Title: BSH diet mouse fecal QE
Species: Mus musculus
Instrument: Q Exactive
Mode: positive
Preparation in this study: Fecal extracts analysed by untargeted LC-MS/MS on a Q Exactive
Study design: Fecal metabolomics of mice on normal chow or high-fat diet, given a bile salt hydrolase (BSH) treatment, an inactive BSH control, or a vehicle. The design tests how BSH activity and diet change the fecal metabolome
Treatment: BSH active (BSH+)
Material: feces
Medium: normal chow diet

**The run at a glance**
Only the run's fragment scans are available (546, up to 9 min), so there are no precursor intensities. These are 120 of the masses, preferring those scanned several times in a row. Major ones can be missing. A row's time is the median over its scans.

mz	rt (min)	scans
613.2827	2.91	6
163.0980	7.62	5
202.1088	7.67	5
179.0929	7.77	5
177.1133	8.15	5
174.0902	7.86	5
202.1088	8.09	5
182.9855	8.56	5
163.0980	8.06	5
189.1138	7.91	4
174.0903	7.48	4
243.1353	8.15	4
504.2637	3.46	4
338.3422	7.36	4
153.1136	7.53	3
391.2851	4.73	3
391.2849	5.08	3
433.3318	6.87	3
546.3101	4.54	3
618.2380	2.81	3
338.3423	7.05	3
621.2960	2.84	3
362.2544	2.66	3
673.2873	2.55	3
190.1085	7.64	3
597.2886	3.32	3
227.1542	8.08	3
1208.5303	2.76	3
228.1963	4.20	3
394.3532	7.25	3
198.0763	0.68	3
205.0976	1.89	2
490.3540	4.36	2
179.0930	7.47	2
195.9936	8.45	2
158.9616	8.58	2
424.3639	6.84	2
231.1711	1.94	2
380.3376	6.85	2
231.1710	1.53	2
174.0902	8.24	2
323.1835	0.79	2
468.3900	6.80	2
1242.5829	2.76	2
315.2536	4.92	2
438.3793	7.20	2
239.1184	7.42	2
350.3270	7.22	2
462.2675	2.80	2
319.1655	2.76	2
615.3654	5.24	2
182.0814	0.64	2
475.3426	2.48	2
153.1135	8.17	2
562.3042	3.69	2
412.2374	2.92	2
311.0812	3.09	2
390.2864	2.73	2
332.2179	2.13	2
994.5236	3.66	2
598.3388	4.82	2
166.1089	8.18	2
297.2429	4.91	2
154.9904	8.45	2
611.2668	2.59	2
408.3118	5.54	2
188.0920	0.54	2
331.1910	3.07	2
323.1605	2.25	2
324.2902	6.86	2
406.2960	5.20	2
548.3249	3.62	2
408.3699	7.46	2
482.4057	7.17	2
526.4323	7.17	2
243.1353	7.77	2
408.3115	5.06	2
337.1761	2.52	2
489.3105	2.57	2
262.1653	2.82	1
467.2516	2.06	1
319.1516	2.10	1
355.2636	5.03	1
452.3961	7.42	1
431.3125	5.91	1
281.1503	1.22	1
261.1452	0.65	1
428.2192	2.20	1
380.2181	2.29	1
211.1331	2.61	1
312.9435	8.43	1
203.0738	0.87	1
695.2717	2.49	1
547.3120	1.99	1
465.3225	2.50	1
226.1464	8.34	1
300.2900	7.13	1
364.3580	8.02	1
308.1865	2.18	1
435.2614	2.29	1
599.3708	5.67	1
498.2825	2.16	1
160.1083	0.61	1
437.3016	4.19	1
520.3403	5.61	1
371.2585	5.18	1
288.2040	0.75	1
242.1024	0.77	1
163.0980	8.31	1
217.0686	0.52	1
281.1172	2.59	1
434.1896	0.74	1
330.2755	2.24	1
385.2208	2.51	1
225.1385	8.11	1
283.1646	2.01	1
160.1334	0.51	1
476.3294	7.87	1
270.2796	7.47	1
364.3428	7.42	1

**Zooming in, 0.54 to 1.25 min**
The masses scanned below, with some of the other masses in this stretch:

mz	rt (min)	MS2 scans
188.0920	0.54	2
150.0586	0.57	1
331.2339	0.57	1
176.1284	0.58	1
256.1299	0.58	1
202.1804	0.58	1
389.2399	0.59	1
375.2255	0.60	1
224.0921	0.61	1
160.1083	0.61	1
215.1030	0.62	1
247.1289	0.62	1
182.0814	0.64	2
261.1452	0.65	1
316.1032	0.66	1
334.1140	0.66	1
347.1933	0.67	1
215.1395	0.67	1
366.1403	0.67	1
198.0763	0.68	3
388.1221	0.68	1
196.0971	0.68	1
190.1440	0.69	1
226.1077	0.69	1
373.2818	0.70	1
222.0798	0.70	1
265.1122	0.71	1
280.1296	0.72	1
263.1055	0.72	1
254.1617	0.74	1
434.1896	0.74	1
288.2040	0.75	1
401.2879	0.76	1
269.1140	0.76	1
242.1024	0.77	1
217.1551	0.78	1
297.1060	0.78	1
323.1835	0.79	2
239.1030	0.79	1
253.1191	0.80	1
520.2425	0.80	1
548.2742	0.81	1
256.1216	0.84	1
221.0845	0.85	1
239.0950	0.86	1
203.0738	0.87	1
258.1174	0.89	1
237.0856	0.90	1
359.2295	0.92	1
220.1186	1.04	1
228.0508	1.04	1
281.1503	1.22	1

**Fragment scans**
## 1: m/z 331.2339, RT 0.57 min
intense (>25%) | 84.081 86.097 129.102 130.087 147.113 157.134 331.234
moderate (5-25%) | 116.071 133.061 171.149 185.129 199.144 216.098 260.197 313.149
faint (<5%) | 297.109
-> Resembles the [M+H]+ spectrum of isoleucylisoleucyllysine (CCC(C)C(N)C(=O)NC(C(=O)NC(CCCCN)C(=O)O)C(C)CC, m/z 373.2809); the precursor differs by -C3H6. Likely C15H30N4O4, observed as [M+H]+. The scaffold is a hypothesis.
Annotated peaks:
m/z 331.234 C15H31N4O4+ (precursor)
m/z 260.197 C12H26N3O3+
m/z 185.129 C9H17N2O2+
m/z 157.134 C8H17N2O+
m/z 147.113 C6H15N2O2+
m/z 130.087 C6H12NO2+
m/z 129.102 C6H13N2O+
m/z 116.071 C5H10NO2+
m/z 86.097 C5H12N+
m/z 84.081 C5H10N+

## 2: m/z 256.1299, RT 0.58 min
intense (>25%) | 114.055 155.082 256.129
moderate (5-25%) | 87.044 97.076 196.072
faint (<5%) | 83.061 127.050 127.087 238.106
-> The ion is C11H18N3O4+. Estimated probability 0.96.
Annotated peaks:
m/z 256.129 C11H18N3O4+ (precursor)
m/z 196.072 C8H10N3O3+
m/z 155.082 C7H11N2O2+
m/z 127.087 C6H11N2O+
m/z 127.050 C5H7N2O2+
m/z 114.055 C5H8NO2+
m/z 97.076 C5H9N2+
m/z 87.044 C4H7O2+
m/z 83.061 C4H7N2+

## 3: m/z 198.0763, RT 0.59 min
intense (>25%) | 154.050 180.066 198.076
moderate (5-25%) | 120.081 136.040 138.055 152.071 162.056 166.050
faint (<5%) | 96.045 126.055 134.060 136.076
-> The ion is C9H12NO4+. Estimated probability 0.99.
Annotated peaks:
m/z 198.076 C9H12NO4+ (precursor)
m/z 180.066 C9H10NO3+
m/z 166.050 C8H8NO3+
m/z 162.056 C9H8NO2+
m/z 154.050 C7H8NO3+
m/z 152.071 C8H10NO2+
m/z 138.055 C7H8NO2+
m/z 136.076 C8H10NO+
m/z 136.040 C7H6NO2+
m/z 134.060 C8H8NO+
m/z 126.055 C6H8NO2+
m/z 120.081 C8H10N+
m/z 96.045 C5H6NO+

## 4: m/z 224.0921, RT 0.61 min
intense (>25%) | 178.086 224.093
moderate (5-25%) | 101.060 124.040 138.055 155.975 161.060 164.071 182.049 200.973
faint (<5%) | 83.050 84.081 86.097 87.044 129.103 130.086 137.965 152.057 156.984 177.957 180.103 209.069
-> The ion is C11H14NO4+. Estimated probability 0.98.
Annotated peaks:
m/z 224.093 C11H14NO4+ (precursor)
m/z 209.069 C10H11NO4+•
m/z 180.103 C10H14NO2+
m/z 178.086 C10H12NO2+
m/z 164.071 C9H10NO2+
m/z 161.060 C10H9O2+
m/z 138.055 C7H8NO2+
m/z 124.040 C6H6NO2+
m/z 101.060 C5H9O2+
m/z 87.044 C4H7O2+
m/z 84.081 C5H10N+
m/z 83.050 C5H7O+

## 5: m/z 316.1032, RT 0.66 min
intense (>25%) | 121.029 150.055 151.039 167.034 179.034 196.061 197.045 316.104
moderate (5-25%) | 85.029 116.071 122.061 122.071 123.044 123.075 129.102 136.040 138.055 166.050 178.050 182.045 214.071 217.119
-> Tentative composition C13H18NO8+. Estimated probability 0.76.
Annotated peaks:
m/z 316.104 C13H18NO8+ (precursor)
m/z 214.071 C9H12NO5+
m/z 197.045 C9H9O5+
m/z 196.061 C9H10NO4+
m/z 182.045 C8H8NO4+
m/z 179.034 C9H7O4+
m/z 178.050 C9H8NO3+
m/z 167.034 C8H7O4+
m/z 166.050 C8H8NO3+
m/z 151.039 C8H7O3+
m/z 150.055 C8H8NO2+
m/z 138.055 C7H8NO2+
m/z 136.040 C7H6NO2+
m/z 123.044 C7H7O2+
m/z 122.061 C7H8NO+
m/z 121.029 C7H5O2+
m/z 116.071 C5H10NO2+
m/z 85.029 C4H5O2+

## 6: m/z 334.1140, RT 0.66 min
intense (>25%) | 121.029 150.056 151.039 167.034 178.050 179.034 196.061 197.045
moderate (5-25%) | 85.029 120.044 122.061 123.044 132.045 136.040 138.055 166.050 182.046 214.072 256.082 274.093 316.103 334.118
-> The ion is C13H20NO9+. Estimated probability 1.00.
Structure candidates, most likely first:
5-N-Acetyl-9-O-acetyl-2-deoxy-2,3-didehydro-neuraminic acid, CC(=O)NC1C(O)C=C(C(=O)O)OC1C(O)C(O)COC(C)=O as [M+H]+, p=0.15
N-Acetyl-9-O-acetylneuraminic acid, CC(=O)NC1C(O)CC(O)(C(=O)O)OC1C(O)C(O)COC(C)=O as [M+H-H2O]+, p=0.10
CC(=O)NC1C(O)CC2(OC(C)=O)OC1C(C(O)CO)OC2=O as [M+H]+, p=0.05
CC(=O)NC1C(O)CC2(O)OC1C(C(O)COC(C)=O)OC2=O as [M+H]+, p=0.03
other, p=0.67
Annotated peaks:
m/z 316.103 C13H18NO8+
m/z 274.093 C11H16NO7+
m/z 256.082 C11H14NO6+
m/z 214.072 C9H12NO5+
m/z 197.045 C9H9O5+
m/z 196.061 C9H10NO4+
m/z 182.046 C8H8NO4+
m/z 179.034 C9H7O4+
m/z 178.050 C9H8NO3+
m/z 167.034 C8H7O4+
m/z 166.050 C8H8NO3+
m/z 151.039 C8H7O3+
m/z 150.056 C8H8NO2+
m/z 138.055 C7H8NO2+
m/z 136.040 C7H6NO2+
m/z 132.045 C8H6NO+
m/z 123.044 C7H7O2+
m/z 122.061 C7H8NO+
m/z 121.029 C7H5O2+
m/z 120.044 C7H6NO+
m/z 85.029 C4H5O2+

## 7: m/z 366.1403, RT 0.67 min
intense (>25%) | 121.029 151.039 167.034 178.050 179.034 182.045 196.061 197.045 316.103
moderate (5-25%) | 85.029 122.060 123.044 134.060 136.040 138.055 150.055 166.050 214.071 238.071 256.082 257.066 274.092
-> Tentatively N-acetyl-9-O-acetyl-2-O-methyl-alpha-neuraminic acid, COC1(C(=O)O)CC(O)C(NC(C)=O)C(C(O)C(O)COC(C)=O)O1 or a related isomer (C14H23NO10, [M+H]+). Estimated probability 0.52. Likely class: Organooxygen compounds.
Structure candidates for C14H23NO10 [M+H]+, most likely first:
N-acetyl-9-O-acetyl-2-O-methyl-alpha-neuraminic acid, COC1(C(=O)O)CC(O)C(NC(C)=O)C(C(O)C(O)COC(C)=O)O1, p=0.39
COC(COC(C)=O)C(O)C1OC(O)(C(=O)O)CC(O)C1NC(C)=O, p=0.06
COC1(C(=O)O)CC(OC(C)=O)C(NC(C)=O)C(C(O)C(O)CO)O1, p=0.04
COC(CO)C(O)C1OC(O)(C(=O)O)CC(OC(C)=O)C1NC(C)=O, p=0.03
COC(C(O)C(C)=O)C(O)C1OC(O)(C(=O)O)CC(O)C1NC(C)=O, p=0.03
other, p=0.45
Annotated peaks:
m/z 316.103 C13H18NO8+
m/z 274.092 C11H16NO7+
m/z 257.066 C11H13O7+
m/z 256.082 C11H14NO6+
m/z 238.071 C11H12NO5+
m/z 214.071 C9H12NO5+
m/z 197.045 C9H9O5+
m/z 196.061 C9H10NO4+
m/z 182.045 C8H8NO4+
m/z 179.034 C9H7O4+
m/z 178.050 C9H8NO3+
m/z 167.034 C8H7O4+
m/z 166.050 C8H8NO3+
m/z 151.039 C8H7O3+
m/z 150.055 C8H8NO2+
m/z 138.055 C7H8NO2+
m/z 136.040 C7H6NO2+
m/z 134.060 C8H8NO+
m/z 123.044 C7H7O2+
m/z 122.060 C7H8NO+
m/z 121.029 C7H5O2+
m/z 85.029 C4H5O2+

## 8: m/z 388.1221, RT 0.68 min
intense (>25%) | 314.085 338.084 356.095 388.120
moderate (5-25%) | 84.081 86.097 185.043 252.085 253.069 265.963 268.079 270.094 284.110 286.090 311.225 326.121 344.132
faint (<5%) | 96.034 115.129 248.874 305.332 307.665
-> Elutes with scan 7, and the two masses fit one molecule, C14H23NO10, as [M+H]+ there and [M+Na]+ here. So this ion is probably C14H23NNaO10+.
Structure candidates for C14H23NO10 [M+Na]+, most likely first:
N-acetyl-9-O-acetyl-2-O-methyl-alpha-neuraminic acid, COC1(C(=O)O)CC(O)C(NC(C)=O)C(C(O)C(O)COC(C)=O)O1, p=0.43
COC1(C(=O)O)CC(O)C(N(C(C)=O)C(C)=O)C(C(O)C(O)CO)O1 (in silico), p=0.05
other, p=0.52
Annotated peaks:
m/z 388.120 C14H23NNaO10+ (precursor)
m/z 356.095 C13H19NNaO9+
m/z 344.132 C13H23NNaO8+
m/z 326.121 C13H21NNaO7+
m/z 314.085 C11H17NNaO8+
m/z 286.090 C10H17NNaO7+
m/z 284.110 C11H19NNaO6+
m/z 268.079 C10H15NNaO6+
m/z 253.069 C10H14NaO6+
m/z 252.085 C10H15NNaO5+
m/z 185.043 C6H10NaO5+
m/z 86.097 C5H12N+
m/z 84.081 C5H10N+

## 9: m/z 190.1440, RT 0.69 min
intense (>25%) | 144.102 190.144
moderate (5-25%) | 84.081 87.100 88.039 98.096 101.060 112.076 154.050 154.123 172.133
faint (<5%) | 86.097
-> Ion C9H20NO3+, likely [M+H]+ of C9H19NO3; structure open. Estimated probability 0.97.
Structure candidates for C9H19NO3 [M+H]+, most likely first:
CC(C)CC(NC(C)CO)C(=O)O, p=0.06
2-(2-hydroxypropylamino)-4-methylpentanoic acid, CC(C)CC(NCC(C)O)C(=O)O, p=0.05
other, p=0.89
Annotated peaks:
m/z 190.144 C9H20NO3+ (precursor)
m/z 172.133 C9H18NO2+
m/z 154.123 C9H16NO+
m/z 144.102 C7H14NO2+
m/z 112.076 C6H10NO+
m/z 101.060 C5H9O2+
m/z 98.096 C6H12N+
m/z 88.039 C3H6NO2+
m/z 86.097 C5H12N+
m/z 84.081 C5H10N+

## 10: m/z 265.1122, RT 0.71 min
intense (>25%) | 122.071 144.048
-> The ion is C12H17N4OS+. Estimated probability 1.00.
Annotated peaks:
m/z 144.048 C6H10NOS+
m/z 122.071 C6H8N3+

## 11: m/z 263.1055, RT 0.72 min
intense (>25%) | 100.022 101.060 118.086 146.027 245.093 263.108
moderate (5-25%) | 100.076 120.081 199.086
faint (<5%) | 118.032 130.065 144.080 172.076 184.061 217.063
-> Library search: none. Formula candidates: C10H19N2O4S+ 0.61. If right, neutral C10H18N2O4S, [M+H]+. If C10H19N2O4S+: assigned product ions: 184.061 C8H10NO4+, 146.027 C5H8NO2S+, 130.065 C9H8N+, 120.081 C8H10N+, 118.086 C5H12NO2+, 118.032 C4H8NOS+, 101.060 C5H9O2+, 100.076 C5H10NO+, 100.022 C4H6NS+.

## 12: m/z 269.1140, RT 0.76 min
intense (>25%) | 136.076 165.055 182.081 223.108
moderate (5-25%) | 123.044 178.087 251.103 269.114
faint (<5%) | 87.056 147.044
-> Putatively Ser-Tyr (C12H16N2O5, [M+H]+): C(=O)(NC(Cc1ccc(O)cc1)C(=O)O)C(N)CO.
Annotated peaks:
m/z 269.114 C12H17N2O5+ (precursor)
m/z 251.103 C12H15N2O4+
m/z 223.108 C11H15N2O3+
m/z 182.081 C9H12NO3+ (*NC(Cc1ccc(O)cc1)C(=O)O)
m/z 178.087 C10H12NO2+
m/z 165.055 C9H9O3+ (*C(Cc1ccc(O)cc1)C(=O)O)
m/z 147.044 C9H7O2+
m/z 136.076 C8H10NO+ tyrosine immonium
m/z 123.044 C7H7O2+
m/z 87.056 C3H7N2O+

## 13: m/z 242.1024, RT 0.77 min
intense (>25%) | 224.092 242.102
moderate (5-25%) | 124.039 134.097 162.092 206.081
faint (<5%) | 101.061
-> Ion C11H16NO5+, likely [M+H]+ of C11H15NO5; structure open. Estimated probability 0.93.
Annotated peaks:
m/z 242.102 C11H16NO5+ (precursor)
m/z 224.092 C11H14NO4+
m/z 206.081 C11H12NO3+
m/z 162.092 C10H12NO+
m/z 134.097 C9H12N+
m/z 124.039 C6H6NO2+

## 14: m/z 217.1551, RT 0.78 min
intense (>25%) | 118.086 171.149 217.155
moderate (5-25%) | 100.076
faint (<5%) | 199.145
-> Ion C10H21N2O3+, likely [M+H]+ of C10H20N2O3; structure open. Estimated probability 0.99. Likely class: Carboxylic acids and derivatives.
Annotated peaks:
m/z 217.155 C10H21N2O3+ (precursor)
m/z 199.145 C10H19N2O2+
m/z 171.149 C9H19N2O+
m/z 118.086 C5H12NO2+
m/z 100.076 C5H10NO+

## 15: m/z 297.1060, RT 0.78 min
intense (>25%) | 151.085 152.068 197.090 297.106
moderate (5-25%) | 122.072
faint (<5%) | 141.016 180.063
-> Ion C11H18N2NaO6+, likely [M+Na]+ of C11H18N2O6; structure open. Estimated probability 0.92. Likely class: Carboxylic acids and derivatives.
Annotated peaks:
m/z 297.106 C11H18N2NaO6+ (precursor)
m/z 197.090 C7H14N2NaO3+
m/z 180.063 C7H11NNaO3+
m/z 152.068 C6H11NNaO2+
m/z 151.085 C6H12N2NaO+
m/z 141.016 C4H6NaO4+

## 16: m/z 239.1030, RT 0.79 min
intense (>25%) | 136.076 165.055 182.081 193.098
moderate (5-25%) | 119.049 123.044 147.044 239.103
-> Gly-Tyr, C11H14N2O4, [M+H]+, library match (level 2). SMILES NCC(O)=NC(Cc1ccc(O)cc1)C(=O)O.
Annotated peaks:
m/z 239.103 C11H15N2O4+ (precursor)
m/z 193.098 C10H13N2O2+
m/z 182.081 C9H12NO3+
m/z 165.055 C9H9O3+ (*C(Cc1ccc(O)cc1)C(=O)O)
m/z 147.044 C9H7O2+
m/z 136.076 C8H10NO+ tyrosine immonium
m/z 123.044 C7H7O2+
m/z 119.049 C8H7O+

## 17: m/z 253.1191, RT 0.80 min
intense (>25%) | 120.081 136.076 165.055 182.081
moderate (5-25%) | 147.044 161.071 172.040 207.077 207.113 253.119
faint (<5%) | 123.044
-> Ion C12H17N2O4+, likely [M+H]+ of C12H16N2O4; structure open. Estimated probability 0.98. Likely class: Carboxylic acids and derivatives.
Structure candidates for C12H16N2O4 [M+H]+, most likely first:
CC(N)C(=O)NC(Cc1ccc(O)cc1)C(=O)O, p=0.50
CNCC(=O)NC(Cc1ccc(O)cc1)C(=O)O, p=0.03
other, p=0.47
Annotated peaks:
m/z 253.119 C12H17N2O4+ (precursor)
m/z 207.113 C11H15N2O2+
m/z 207.077 C10H11N2O3+
m/z 182.081 C9H12NO3+
m/z 172.040 C10H6NO2+
m/z 165.055 C9H9O3+
m/z 161.071 C9H9N2O+
m/z 147.044 C9H7O2+
m/z 136.076 C8H10NO+
m/z 123.044 C7H7O2+
m/z 120.081 C8H10N+

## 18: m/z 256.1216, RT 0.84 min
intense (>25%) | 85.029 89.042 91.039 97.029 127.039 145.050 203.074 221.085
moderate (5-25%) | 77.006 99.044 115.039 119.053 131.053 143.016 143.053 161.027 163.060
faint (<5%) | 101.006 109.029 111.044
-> Tentatively IPTG, CC(C)SC1OC(CO)C(O)C(O)C1O (C9H18O5S, [M+NH4]+). Estimated probability 0.59.
Structure candidates for C9H18O5S [M+NH4]+, most likely first:
IPTG, CC(C)SC1OC(CO)C(O)C(O)C1O, p=0.59
2-(hydroxymethyl)-6-propylsulfanyloxane-3,4,5-triol, CCCSC1OC(CO)C(O)C(O)C1O, p=0.11
CC(C)SC1OC(C(O)CO)C(O)C1O, p=0.04
CCCSC1OC(C(O)CO)C(O)C1O, p=0.03
other, p=0.23
Annotated peaks:
m/z 221.085 C9H17O4S+
m/z 203.074 C9H15O3S+
m/z 163.060 C6H11O5+
m/z 161.027 C6H9O3S+
m/z 145.050 C6H9O4+
m/z 143.053 C7H11OS+
m/z 143.016 C6H7O2S+
m/z 131.053 C6H11OS+
m/z 127.039 C6H7O3+
m/z 119.053 C5H11OS+
m/z 115.039 C5H7O3+
m/z 111.044 C6H7O2+
m/z 109.029 C6H5O2+
m/z 101.006 C4H5OS+
m/z 99.044 C5H7O2+
m/z 97.029 C5H5O2+
m/z 91.039 C3H7O3+
m/z 89.042 C4H9S+
m/z 85.029 C4H5O2+
m/z 77.006 C2H5OS+

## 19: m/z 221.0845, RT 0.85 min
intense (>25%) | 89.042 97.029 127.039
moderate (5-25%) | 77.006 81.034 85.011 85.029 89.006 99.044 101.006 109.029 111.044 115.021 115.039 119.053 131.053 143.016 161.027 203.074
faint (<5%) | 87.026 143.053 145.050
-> Elutes with scan 18, and together they fit one molecule, C9H18O5S, as [M+NH4]+ there and [M+H-H2O]+ here. That would make the ion C9H17O4S+.
Annotated peaks:
m/z 203.074 C9H15O3S+
m/z 161.027 C6H9O3S+
m/z 145.050 C6H9O4+
m/z 143.053 C7H11OS+
m/z 143.016 C6H7O2S+
m/z 131.053 C6H11OS+
m/z 127.039 C6H7O3+
m/z 119.053 C5H11OS+
m/z 115.039 C5H7O3+
m/z 115.021 C5H7OS+
m/z 111.044 C6H7O2+
m/z 109.029 C6H5O2+
m/z 101.006 C4H5OS+
m/z 99.044 C5H7O2+
m/z 97.029 C5H5O2+
m/z 89.042 C4H9S+
m/z 89.006 C3H5OS+
m/z 87.026 C4H7S+
m/z 85.029 C4H5O2+
m/z 85.011 C4H5S+
m/z 81.034 C5H5O+
m/z 77.006 C2H5OS+

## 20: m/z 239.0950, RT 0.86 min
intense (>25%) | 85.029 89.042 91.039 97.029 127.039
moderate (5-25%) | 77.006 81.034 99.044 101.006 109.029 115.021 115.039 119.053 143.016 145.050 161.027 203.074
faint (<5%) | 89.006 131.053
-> Appears at about the same time as scan 18, and the two masses fit one molecule, C9H18O5S, as [M+NH4]+ there and [M+H]+ here. So this ion is probably C9H19O5S+.
Annotated peaks:
m/z 203.074 C9H15O3S+
m/z 161.027 C6H9O3S+
m/z 145.050 C6H9O4+
m/z 143.016 C6H7O2S+
m/z 131.053 C6H11OS+
m/z 127.039 C6H7O3+
m/z 119.053 C5H11OS+
m/z 115.039 C5H7O3+
m/z 115.021 C5H7OS+
m/z 109.029 C6H5O2+
m/z 101.006 C4H5OS+
m/z 99.044 C5H7O2+
m/z 97.029 C5H5O2+
m/z 91.039 C3H7O3+
m/z 89.042 C4H9S+
m/z 89.006 C3H5OS+
m/z 85.029 C4H5O2+
m/z 81.034 C5H5O+
m/z 77.006 C2H5OS+

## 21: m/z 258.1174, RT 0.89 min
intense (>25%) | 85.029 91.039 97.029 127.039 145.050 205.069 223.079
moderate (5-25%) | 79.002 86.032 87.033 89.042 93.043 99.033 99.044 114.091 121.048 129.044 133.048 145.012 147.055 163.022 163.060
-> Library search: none. Formula: undetermined. Mass differences fit H2O + NH3 to 223.079. By mass alone: 127.039 C6H7O3+, 114.091 C6H12NO+, 99.044 C5H7O2+, 97.029 C5H5O2+, 91.039 C3H7O3+, 85.029 C4H5O2+.

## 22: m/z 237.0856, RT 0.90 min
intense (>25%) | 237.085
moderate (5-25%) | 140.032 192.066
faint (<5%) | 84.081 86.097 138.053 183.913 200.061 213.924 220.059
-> Ion C9H14N2NaO4+, likely [M+Na]+ of C9H14N2O4; structure open. Estimated probability 0.99.
Structure candidates for C9H14N2O4 [M+Na]+, most likely first:
1-(2-acetamidoacetyl)pyrrolidine-2-carboxylic acid, CC(=O)NCC(=O)N1CCCC1C(=O)O, p=0.18
NC(=O)CCC(=O)N1CCCC1C(=O)O (in silico), p=0.14
CC(C(N)=O)C(=O)N1CCCC1C(=O)O, p=0.03
other, p=0.65
Annotated peaks:
m/z 237.085 C9H14N2NaO4+ (precursor)
m/z 220.059 C9H11NNaO4+
m/z 140.032 C4H7NNaO3+
m/z 138.053 C5H9NNaO2+
m/z 86.097 C5H12N+
m/z 84.081 C5H10N+

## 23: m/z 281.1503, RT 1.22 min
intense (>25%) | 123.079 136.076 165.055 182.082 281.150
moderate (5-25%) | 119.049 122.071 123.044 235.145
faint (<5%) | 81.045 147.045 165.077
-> Ion C14H21N2O4+, likely [M+H]+ of C14H20N2O4; structure open. Estimated probability 0.99.
Structure candidates for C14H20N2O4 [M+H]+, most likely first:
2-(5-aminopentanoylamino)-3-(4-hydroxyphenyl)propanoic acid, NCCCCC(=O)NC(Cc1ccc(O)cc1)C(=O)O, p=0.07
Val-Tyr, CC(C)C(N)C(=O)NC(Cc1ccc(O)cc1)C(=O)O, p=0.06
other, p=0.87
Annotated peaks:
m/z 281.150 C14H21N2O4+ (precursor)
m/z 235.145 C13H19N2O2+
m/z 182.082 C9H12NO3+
m/z 165.055 C9H9O3+
m/z 147.045 C9H7O2+
m/z 136.076 C8H10NO+
m/z 123.044 C7H7O2+
m/z 119.049 C8H7O+
m/z 81.045 C4H5N2+

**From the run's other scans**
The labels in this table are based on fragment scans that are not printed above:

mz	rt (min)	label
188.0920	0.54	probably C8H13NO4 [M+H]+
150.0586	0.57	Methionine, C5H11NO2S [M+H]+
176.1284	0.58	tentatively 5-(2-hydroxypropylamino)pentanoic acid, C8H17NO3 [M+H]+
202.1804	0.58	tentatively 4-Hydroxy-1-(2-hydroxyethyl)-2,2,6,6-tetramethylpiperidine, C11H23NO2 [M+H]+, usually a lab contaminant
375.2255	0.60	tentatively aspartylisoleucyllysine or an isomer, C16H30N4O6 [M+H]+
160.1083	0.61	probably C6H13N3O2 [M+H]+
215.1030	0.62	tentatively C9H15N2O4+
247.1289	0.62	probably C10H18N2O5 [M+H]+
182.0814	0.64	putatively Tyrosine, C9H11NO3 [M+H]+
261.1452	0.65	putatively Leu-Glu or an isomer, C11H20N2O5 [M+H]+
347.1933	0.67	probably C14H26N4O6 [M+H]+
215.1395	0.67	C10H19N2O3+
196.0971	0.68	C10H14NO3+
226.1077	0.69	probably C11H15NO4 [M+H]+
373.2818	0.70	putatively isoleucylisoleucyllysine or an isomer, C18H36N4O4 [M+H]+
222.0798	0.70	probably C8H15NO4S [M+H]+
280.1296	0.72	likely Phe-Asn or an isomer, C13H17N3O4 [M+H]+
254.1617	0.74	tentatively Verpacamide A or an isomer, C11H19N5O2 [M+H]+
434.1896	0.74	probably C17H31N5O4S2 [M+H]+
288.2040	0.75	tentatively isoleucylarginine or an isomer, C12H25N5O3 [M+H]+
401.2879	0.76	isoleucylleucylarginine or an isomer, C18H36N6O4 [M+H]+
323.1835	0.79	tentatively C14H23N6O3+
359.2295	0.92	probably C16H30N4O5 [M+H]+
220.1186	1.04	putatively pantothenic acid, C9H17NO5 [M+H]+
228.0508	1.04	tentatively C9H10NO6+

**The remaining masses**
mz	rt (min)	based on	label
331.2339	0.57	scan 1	probably C15H30N4O4 [M+H]+
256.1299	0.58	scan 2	C11H18N3O4+
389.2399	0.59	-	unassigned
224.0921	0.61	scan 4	C11H14NO4+
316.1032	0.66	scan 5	tentatively C13H18NO8+
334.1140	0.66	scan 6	C13H20NO9+
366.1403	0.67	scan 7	tentatively N-acetyl-9-O-acetyl-2-O-methyl-alpha-neuraminic acid or an isomer, C14H23NO10 [M+H]+
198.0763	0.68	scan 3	C9H12NO4+
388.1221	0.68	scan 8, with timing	probably [M+Na]+ of the molecule that gives 366.1403 (C14H23NO10)
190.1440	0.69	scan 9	probably C9H19NO3 [M+H]+
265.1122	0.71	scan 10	C12H17N4OS+
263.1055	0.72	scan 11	unassigned
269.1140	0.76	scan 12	putatively Ser-Tyr, C12H16N2O5 [M+H]+
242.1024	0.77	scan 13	probably C11H15NO5 [M+H]+
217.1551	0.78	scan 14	probably C10H20N2O3 [M+H]+
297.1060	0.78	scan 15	probably C11H18N2O6 [M+Na]+
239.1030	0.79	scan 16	putatively Gly-Tyr, C11H14N2O4 [M+H]+
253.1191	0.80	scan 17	probably C12H16N2O4 [M+H]+
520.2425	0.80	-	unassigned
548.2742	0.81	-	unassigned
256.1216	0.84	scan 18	tentatively IPTG, C9H18O5S [M+NH4]+, usually a lab contaminant
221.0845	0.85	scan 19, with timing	probably [M+H-H2O]+ of the molecule that gives 256.1216 (tentatively IPTG), usually a lab contaminant
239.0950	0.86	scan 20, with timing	probably [M+H]+ of the molecule that gives 256.1216 (tentatively IPTG), usually a lab contaminant
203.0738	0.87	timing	probably [M+H-2H2O]+ of the molecule that gives 256.1216 (tentatively IPTG), usually a lab contaminant
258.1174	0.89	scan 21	unassigned
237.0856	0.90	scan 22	probably C9H14N2O4 [M+Na]+
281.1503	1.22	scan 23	probably C14H20N2O4 [M+H]+

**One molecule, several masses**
- At 0.67 min, 2 masses probably come from one molecule, tentatively N-acetyl-9-O-acetyl-2-O-methyl-alpha-neuraminic acid or an isomer (C14H23NO10): 366.1403 [M+H]+ and 388.1221 [M+Na]+.
- At 0.84 min, 4 masses probably come from one molecule, tentatively IPTG (C9H18O5S), usually a lab contaminant: 256.1216 [M+NH4]+, 239.0950 [M+H]+, 221.0845 [M+H-H2O]+ and 203.0738 [M+H-2H2O]+.